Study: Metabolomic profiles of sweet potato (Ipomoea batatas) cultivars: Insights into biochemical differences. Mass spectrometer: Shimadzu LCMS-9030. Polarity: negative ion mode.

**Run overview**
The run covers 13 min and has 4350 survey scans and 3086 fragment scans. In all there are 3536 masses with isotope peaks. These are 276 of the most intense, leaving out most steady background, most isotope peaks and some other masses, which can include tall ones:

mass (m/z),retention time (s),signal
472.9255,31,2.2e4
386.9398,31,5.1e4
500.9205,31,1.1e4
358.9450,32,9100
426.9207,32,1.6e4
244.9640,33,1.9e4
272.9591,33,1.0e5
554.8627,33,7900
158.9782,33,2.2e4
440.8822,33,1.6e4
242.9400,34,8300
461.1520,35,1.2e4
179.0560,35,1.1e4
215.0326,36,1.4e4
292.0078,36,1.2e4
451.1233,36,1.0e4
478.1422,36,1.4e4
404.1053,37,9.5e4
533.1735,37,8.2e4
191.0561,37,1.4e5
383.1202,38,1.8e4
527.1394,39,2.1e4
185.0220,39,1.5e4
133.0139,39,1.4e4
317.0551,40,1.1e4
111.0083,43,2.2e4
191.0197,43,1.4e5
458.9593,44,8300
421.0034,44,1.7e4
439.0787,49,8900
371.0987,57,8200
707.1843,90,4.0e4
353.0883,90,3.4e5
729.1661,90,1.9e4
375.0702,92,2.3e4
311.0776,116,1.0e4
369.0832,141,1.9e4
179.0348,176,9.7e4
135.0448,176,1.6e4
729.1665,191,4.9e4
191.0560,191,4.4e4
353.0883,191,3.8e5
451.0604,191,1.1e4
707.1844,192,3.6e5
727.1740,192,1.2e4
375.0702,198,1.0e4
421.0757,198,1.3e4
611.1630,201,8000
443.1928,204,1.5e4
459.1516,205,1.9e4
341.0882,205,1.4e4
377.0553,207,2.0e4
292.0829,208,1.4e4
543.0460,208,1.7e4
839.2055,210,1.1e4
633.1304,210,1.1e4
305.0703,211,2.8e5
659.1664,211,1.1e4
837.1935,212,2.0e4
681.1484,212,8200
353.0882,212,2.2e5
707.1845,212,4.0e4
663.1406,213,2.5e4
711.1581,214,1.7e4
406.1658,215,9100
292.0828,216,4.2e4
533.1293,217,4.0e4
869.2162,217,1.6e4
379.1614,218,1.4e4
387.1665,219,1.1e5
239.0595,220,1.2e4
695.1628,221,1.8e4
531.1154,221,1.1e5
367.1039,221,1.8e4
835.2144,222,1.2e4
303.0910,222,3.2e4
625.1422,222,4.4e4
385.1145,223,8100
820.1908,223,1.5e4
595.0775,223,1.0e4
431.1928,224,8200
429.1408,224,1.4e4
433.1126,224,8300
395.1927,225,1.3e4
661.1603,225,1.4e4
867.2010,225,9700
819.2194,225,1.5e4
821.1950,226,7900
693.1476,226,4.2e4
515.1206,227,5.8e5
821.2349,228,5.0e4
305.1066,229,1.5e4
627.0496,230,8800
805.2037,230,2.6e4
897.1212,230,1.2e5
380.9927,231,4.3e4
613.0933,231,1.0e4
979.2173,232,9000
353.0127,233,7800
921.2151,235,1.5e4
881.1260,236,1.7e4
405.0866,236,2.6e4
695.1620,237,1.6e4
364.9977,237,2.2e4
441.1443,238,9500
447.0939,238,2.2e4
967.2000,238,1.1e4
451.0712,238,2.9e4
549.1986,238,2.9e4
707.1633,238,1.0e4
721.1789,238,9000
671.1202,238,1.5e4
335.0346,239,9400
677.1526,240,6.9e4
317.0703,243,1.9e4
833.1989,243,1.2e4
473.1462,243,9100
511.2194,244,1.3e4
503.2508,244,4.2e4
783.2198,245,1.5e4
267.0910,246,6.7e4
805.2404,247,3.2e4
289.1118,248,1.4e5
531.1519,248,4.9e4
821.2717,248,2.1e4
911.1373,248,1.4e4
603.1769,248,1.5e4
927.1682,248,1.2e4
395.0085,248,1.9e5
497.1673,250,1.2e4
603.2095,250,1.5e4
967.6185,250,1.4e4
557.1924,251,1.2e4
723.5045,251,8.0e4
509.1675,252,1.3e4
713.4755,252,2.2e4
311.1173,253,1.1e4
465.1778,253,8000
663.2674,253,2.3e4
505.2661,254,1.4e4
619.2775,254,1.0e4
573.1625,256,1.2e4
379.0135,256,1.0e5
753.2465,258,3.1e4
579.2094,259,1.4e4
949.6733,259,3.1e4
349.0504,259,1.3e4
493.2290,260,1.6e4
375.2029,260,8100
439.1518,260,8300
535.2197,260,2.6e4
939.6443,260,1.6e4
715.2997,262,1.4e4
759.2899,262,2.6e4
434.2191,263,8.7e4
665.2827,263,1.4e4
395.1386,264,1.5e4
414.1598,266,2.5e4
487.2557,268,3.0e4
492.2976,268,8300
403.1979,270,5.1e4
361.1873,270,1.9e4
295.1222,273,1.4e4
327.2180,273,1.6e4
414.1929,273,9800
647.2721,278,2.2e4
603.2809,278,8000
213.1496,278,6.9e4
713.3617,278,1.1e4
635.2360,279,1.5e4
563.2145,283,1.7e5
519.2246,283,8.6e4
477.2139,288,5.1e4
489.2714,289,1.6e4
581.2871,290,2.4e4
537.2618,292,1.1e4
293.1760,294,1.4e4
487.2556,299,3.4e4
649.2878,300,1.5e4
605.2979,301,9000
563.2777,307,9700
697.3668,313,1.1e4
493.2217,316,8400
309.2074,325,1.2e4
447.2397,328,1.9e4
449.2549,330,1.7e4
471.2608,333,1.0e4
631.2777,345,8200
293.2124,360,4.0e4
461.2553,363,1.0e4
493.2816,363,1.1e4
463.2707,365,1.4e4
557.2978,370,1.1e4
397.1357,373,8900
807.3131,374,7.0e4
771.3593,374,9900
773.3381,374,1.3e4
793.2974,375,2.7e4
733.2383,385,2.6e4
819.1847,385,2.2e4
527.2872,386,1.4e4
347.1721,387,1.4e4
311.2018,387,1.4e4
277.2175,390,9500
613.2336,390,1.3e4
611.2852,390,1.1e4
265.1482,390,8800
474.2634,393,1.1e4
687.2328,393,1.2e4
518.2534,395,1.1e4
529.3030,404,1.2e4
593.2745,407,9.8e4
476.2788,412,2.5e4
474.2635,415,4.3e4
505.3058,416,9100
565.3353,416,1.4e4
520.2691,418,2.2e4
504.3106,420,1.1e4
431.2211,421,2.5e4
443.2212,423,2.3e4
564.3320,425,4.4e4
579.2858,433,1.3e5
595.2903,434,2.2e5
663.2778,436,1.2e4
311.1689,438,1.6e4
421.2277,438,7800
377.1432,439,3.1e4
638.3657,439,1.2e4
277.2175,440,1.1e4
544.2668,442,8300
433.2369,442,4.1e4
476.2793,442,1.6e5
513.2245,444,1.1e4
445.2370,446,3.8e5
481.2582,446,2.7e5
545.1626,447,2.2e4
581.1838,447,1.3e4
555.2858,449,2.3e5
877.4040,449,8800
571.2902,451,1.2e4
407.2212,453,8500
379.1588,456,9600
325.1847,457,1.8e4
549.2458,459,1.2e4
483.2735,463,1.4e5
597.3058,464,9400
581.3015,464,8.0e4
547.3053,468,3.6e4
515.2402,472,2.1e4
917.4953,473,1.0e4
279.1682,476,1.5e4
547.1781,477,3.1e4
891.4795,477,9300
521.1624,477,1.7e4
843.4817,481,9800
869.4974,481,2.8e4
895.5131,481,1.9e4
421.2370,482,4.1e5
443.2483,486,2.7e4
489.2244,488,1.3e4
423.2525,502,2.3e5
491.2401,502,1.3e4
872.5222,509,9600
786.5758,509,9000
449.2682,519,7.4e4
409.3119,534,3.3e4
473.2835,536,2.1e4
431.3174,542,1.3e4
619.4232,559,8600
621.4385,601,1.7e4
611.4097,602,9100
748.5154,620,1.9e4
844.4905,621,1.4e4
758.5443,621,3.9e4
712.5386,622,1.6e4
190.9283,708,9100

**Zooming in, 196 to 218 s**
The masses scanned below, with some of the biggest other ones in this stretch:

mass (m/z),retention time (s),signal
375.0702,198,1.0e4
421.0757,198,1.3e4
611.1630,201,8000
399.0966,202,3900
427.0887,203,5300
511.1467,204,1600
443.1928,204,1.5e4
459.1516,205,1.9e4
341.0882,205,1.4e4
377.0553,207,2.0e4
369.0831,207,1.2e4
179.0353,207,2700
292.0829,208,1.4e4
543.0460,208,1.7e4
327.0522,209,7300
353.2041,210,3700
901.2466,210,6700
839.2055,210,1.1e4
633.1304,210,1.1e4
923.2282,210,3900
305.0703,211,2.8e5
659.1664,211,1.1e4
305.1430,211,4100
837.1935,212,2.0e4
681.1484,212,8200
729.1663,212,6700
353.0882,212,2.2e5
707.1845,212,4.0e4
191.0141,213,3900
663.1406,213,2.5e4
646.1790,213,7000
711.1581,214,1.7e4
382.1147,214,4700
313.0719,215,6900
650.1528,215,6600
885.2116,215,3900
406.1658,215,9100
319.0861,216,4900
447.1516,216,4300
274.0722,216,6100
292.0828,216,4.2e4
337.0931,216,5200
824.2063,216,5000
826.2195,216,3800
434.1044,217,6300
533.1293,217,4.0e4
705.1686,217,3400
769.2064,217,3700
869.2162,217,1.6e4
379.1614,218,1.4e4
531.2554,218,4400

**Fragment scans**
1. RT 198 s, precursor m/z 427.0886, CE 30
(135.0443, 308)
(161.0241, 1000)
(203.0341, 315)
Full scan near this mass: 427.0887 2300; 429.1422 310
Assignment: Likely formula C18H20O12 ([M-H]-, ion C18H19O12-).
Chance of each structure for C18H20O12 [M-H]-:
O=C(O)CC(=O)OCC1OC(OC(=O)C=Cc2ccc(O)c(O)c2)C(O)C(O)C1O (in silico): 15%
none of these: 85%
Peaks:
203.0341: C11H7O4-
161.0241: C9H5O3-
135.0443: C8H7O2-

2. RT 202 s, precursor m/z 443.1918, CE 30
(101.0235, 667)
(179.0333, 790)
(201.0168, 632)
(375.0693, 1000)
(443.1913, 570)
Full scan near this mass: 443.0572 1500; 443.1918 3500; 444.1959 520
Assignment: Ion formula C21H31O10-; adduct and structure open. This scan alone may not settle the call.

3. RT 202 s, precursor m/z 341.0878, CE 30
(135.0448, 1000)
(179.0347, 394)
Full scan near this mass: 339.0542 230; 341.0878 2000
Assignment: [M-H]- of C15H18O9; probably Caffeic acid hexoside, O=C(C=Cc1ccc(O)c(O)c1)OC1OC(CO)C(O)C(O)C1O or a near isomer.
Chance of each structure for C15H18O9 [M-H]-:
Caffeic acid hexoside, O=C(C=Cc1ccc(O)c(O)c1)OC1OC(CO)C(O)C(O)C1O: 13%
O=C(C=Cc1ccc(O)c(O)c1)OC1C(O)C(O)C(O)C(O)C1O: 5%
O=CC(OC(=O)C=Cc1ccc(O)c(O)c1)C(O)C(O)C(O)CO: 5%
Glucocaffeic acid, O=C(O)C=Cc1ccc(OC2OC(CO)C(O)C(O)C2O)c(O)c1: 4%
Caffeic acid 3-glucoside, O=C(O)C=Cc1ccc(O)c(OC2OC(CO)C(O)C(O)C2O)c1: 3%
none of these: 70%
Peaks:
179.0347: C9H7O4-
135.0448: C8H7O2-

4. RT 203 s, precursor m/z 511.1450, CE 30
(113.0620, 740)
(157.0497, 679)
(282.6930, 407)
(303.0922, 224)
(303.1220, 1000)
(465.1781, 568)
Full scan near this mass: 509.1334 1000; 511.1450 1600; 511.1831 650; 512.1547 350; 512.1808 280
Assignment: Likely formula C22H26O11 ([M+HCOO]-, ion C23H27O13-). This scan alone may not settle the call.
Chance of each structure for C22H26O11 [M+HCOO]-:
COc1cc(C2Oc3cc(O)cc(OC4OC(CO)C(O)C(O)C4O)c3CC2O)ccc1O (in silico): 13%
Symplocoside, COc1cc(C2Oc3cc(OC4OC(CO)C(O)C(O)C4O)cc(O)c3CC2O)ccc1O: 7%
COc1ccc(C2Oc3cc(OC4OC(CO)C(O)C(O)C4O)cc(O)c3CC2O)cc1O: 3%
none of these: 77%
Peaks:
303.1220: C17H19O5-
303.0922: C9H19O11-
157.0497: C7H9O4-

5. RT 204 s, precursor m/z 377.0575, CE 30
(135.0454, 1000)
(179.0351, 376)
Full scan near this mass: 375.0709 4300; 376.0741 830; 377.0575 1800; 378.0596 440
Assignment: Likely formula C14H18O10S ([M-H]-, ion C14H17O10S-). This scan alone may not settle the call.
Chance of each structure for C14H18O10S [M-H]-:
CC(=O)c1ccc(OC2OC(CO)C(O)C(OS(=O)(=O)O)C2O)cc1 (in silico): 4%
CC(=O)c1ccc(OC2OC(COS(=O)(=O)O)C(O)C(O)C2O)cc1 (in silico): 3%
CC(=O)c1ccc(OC2OC(CO)C(O)C(O)C2OS(=O)(=O)O)cc1 (in silico): 3%
none of these: 90%
Peaks:
179.0351: C9H7O4-
135.0454: C8H7O2-

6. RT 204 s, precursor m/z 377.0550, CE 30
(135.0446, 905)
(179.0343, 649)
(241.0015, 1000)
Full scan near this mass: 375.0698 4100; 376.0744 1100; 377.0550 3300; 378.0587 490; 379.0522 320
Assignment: Ion formula C14H17O10S-; adduct and structure open.
Peaks:
241.0015: C6H9O8S-
179.0343: C9H7O4-
135.0446: C8H7O2-

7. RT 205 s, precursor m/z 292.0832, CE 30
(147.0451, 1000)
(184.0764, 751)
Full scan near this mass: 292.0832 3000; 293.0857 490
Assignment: Best ion formula, uncertain: C14H14NO6-.
Peaks:
184.0764: C12H10NO-
147.0451: C9H7O2-

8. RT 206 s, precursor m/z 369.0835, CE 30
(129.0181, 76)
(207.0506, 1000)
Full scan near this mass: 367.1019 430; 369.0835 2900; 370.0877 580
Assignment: Likely formula C16H18O10 ([M-H]-, ion C16H17O10-).
Chance of each structure for C16H18O10 [M-H]-:
O=C(C=Cc1ccc(O)c(O)c1)OC1CC(O)(C(=O)O)C(O)C(O)C1O: 12%
O=C(C=Cc1ccc(O)c(O)c1)OC1C(O)C(O)CC(O)(C(=O)O)C1O (in silico): 6%
none of these: 82%
Peaks:
207.0506: C7H11O7-

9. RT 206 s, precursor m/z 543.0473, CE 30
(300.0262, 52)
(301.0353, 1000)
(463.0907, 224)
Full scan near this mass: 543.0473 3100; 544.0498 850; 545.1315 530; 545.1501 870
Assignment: Likely formula C21H20O15S ([M-H]-, ion C21H19O15S-).
Peaks:
301.0353: C15H9O7-

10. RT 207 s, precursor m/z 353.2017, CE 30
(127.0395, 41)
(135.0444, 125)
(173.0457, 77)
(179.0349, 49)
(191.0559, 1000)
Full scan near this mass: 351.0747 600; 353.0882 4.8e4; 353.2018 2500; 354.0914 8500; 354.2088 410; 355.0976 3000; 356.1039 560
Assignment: Tentative formulas, best first: C16H33O6S- 0.49. The spectrum may be mixed.

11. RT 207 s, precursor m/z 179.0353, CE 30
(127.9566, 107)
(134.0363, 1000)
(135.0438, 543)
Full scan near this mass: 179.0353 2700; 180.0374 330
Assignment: [M-H]- of C9H8O4; probably Caffeic acid, O=C(O)C=Cc1ccc(O)c(O)c1 or a near isomer.
Chance of each structure for C9H8O4 [M-H]-:
Caffeic acid, O=C(O)C=Cc1ccc(O)c(O)c1: 37%
none of these: 63%
Peaks:
134.0363: C8H6O2-•

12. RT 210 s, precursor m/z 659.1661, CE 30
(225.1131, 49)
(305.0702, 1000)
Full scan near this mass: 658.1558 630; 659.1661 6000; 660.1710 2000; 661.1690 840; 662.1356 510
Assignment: Tentative formulas, best first: C28H35O16S- 0.16.

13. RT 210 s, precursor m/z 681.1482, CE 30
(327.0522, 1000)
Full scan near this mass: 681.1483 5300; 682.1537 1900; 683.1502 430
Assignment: Best ion formula, uncertain: C33H29O16-. This scan alone may not settle the call.

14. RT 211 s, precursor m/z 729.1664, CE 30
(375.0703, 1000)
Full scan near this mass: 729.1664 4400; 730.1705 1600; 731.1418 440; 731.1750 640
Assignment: Ion formula C32H34NaO18-; adduct and structure open. Another ion of the same compound would help confirm this.

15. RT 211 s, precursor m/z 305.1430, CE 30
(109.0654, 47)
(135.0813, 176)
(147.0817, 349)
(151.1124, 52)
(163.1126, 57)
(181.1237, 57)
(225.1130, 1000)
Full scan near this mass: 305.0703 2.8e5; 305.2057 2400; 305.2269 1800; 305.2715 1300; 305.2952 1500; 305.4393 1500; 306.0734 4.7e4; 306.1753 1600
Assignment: Tentative formulas, best first: C14H25O5S- 0.87. The first would be C14H26O5S as [M-H]-. Assuming C14H25O5S-: fragment formulas: 225.1130 C12H17O4-, 181.1237 C11H17O2-, 163.1126 C11H15O-, 151.1124 C10H15O-, 147.0817 C10H11O-, 135.0813 C9H11O-, 109.0654 C7H9O-. The spectrum may be mixed.

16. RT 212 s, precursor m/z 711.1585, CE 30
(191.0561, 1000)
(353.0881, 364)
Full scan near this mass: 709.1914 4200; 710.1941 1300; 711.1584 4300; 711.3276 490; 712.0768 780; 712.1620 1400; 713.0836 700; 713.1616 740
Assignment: Ion formula C34H31O17-; adduct and structure open.
Peaks:
353.0881: C16H17O9-
191.0561: C7H11O6-

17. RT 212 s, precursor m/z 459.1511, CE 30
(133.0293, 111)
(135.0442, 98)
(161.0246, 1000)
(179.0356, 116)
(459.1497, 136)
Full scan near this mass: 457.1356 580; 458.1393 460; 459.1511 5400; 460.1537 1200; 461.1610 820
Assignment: Tentatively CC(O)(CO)C(O)COC1OC(COC(=O)C=Cc2ccc(O)c(O)c2)C(O)C(O)C1O or a related isomer (C20H28O12, [M-H]-).
Peaks:
459.1497: C20H27O12- precursor
179.0356: C9H7O4-
161.0246: C9H5O3-
135.0442: C8H7O2-
133.0293: C8H5O2-

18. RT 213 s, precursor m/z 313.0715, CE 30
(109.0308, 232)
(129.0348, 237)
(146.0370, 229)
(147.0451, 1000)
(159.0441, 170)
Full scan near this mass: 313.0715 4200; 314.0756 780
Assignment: Ion formula C17H13O6-; adduct and structure open.
Peaks:
159.0441: C10H7O2-
147.0451: C9H7O2-
146.0370: C9H6O2-•
129.0348: C9H5O-

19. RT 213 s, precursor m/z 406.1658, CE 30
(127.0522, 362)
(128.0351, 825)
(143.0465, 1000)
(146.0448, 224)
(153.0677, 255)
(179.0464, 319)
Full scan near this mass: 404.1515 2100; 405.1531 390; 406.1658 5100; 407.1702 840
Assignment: Tentatively CCCCCC(O)SCC(NC(=O)CCC(N)C(=O)O)C(=O)NCC(=O)O or a related isomer (C16H29N3O7S, [M-H]-).
Peaks:
179.0464: C8H7N2O3-
146.0448: C5H8NO4-
143.0465: C5H7N2O3-
128.0351: C5H6NO3-

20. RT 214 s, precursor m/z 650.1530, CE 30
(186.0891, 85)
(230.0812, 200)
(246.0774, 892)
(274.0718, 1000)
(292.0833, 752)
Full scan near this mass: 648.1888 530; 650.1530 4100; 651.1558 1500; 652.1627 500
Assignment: Tentative formulas, best first: C32H28NO14- 0.77. The first would be C32H29NO14 as [M-H]-. Assuming C32H28NO14-: fragments: 292.0833 C14H14NO6-, 274.0718 C14H12NO5-, 246.0774 C13H12NO4-, 230.0812 C13H12NO3-.

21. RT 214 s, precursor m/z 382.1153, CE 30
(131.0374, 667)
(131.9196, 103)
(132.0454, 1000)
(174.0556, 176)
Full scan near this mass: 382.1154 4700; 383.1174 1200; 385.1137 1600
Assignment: Ion formula C17H20NO9-; adduct and structure open.
Peaks:
174.0556: C10H8NO2-
132.0454: C8H6NO-
131.0374: C8H5NO-•

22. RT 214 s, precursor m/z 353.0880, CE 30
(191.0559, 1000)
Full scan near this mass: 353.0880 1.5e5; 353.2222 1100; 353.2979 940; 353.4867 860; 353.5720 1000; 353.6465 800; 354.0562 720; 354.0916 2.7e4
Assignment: Ion formula C16H17O9-; adduct and structure open. Possibly formed in the source.
Peaks:
191.0559: C7H11O6-

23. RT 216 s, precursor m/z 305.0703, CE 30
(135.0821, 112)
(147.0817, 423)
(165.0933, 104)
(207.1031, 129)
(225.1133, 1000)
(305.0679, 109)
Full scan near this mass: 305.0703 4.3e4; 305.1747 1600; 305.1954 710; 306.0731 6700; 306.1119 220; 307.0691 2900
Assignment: Neutral losses: SO3 to 225.1133. Tentative formulas, best first: C12H17O7S- 0.65. The first would be C12H18O7S as [M-H]-. Assuming C12H17O7S-: fragments: 225.1133 C12H17O4-, 207.1031 C12H15O3-, 147.0817 C10H11O-, 135.0821 C9H11O-.

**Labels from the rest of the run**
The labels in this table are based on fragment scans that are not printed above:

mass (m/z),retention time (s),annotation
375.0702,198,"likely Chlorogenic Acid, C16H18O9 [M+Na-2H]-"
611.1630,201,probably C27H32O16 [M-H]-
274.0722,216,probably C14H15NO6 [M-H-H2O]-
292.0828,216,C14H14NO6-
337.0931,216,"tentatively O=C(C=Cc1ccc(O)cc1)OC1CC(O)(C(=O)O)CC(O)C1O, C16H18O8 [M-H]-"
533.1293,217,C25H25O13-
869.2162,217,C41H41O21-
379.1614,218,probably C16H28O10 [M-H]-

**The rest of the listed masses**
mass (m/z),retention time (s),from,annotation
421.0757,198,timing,probably [M-H+HCOONa]- of the molecule that gives 375.0702 (likely Chlorogenic Acid)
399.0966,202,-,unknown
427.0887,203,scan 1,probably C18H20O12 [M-H]-
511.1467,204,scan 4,probably C22H26O11 [M+HCOO]-
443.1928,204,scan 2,probably C21H31O10-
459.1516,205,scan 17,"tentatively CC(O)(CO)C(O)COC1OC(COC(=O)C=Cc2ccc(O)c(O)c2)C(O)C(O)C1O or an isomer, C20H28O12 [M-H]-"
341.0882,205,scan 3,"likely Caffeic acid hexoside or an isomer, C15H18O9 [M-H]-"
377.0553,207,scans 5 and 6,probably C14H18O10S [M-H]-
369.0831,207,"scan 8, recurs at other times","probably C16H18O10 [M-H]- (perhaps background, or a peak's tail)"
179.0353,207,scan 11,"likely Caffeic acid or an isomer, C9H8O4 [M-H]-"
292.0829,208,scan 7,tentatively C14H14NO6-
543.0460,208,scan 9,probably C21H20O15S [M-H]-
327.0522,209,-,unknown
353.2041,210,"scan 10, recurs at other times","unknown (perhaps background, or a peak's tail)"
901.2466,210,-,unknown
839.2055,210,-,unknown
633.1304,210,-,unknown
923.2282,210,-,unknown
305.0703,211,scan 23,unknown
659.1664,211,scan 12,unknown
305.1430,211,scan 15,unknown
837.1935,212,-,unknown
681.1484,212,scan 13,tentatively C33H29O16-
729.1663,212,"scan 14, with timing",probably [2M+Na-2H]- of the molecule that gives 353.0882 (C16H18O9)
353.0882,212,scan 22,"C16H17O9-, which with 707.1845 and 729.1663 fits [M-H]- of C16H18O9"
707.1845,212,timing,probably [2M-H]- of the molecule that gives 353.0882 (C16H18O9)
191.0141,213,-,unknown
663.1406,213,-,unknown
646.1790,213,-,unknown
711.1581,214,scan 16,C34H31O17-
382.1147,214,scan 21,C17H20NO9-
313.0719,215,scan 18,C17H13O6-
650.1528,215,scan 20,unknown
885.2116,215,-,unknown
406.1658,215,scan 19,"tentatively CCCCCC(O)SCC(NC(=O)CCC(N)C(=O)O)C(=O)NCC(=O)O or an isomer, C16H29N3O7S [M-H]-"
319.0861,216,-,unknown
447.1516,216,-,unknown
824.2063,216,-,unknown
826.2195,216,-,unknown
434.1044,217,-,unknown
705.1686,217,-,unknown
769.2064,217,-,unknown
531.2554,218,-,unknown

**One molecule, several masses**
- At 198 s, 2 masses probably come from one molecule, likely Chlorogenic Acid (C16H18O9): 375.0702 [M+Na-2H]- and 421.0757 [M-H+HCOONa]-.
- At 212 s, 3 masses probably come from one molecule, C16H18O9: 353.0882 [M-H]-, 707.1845 [2M-H]- and 729.1663 [2M+Na-2H]-.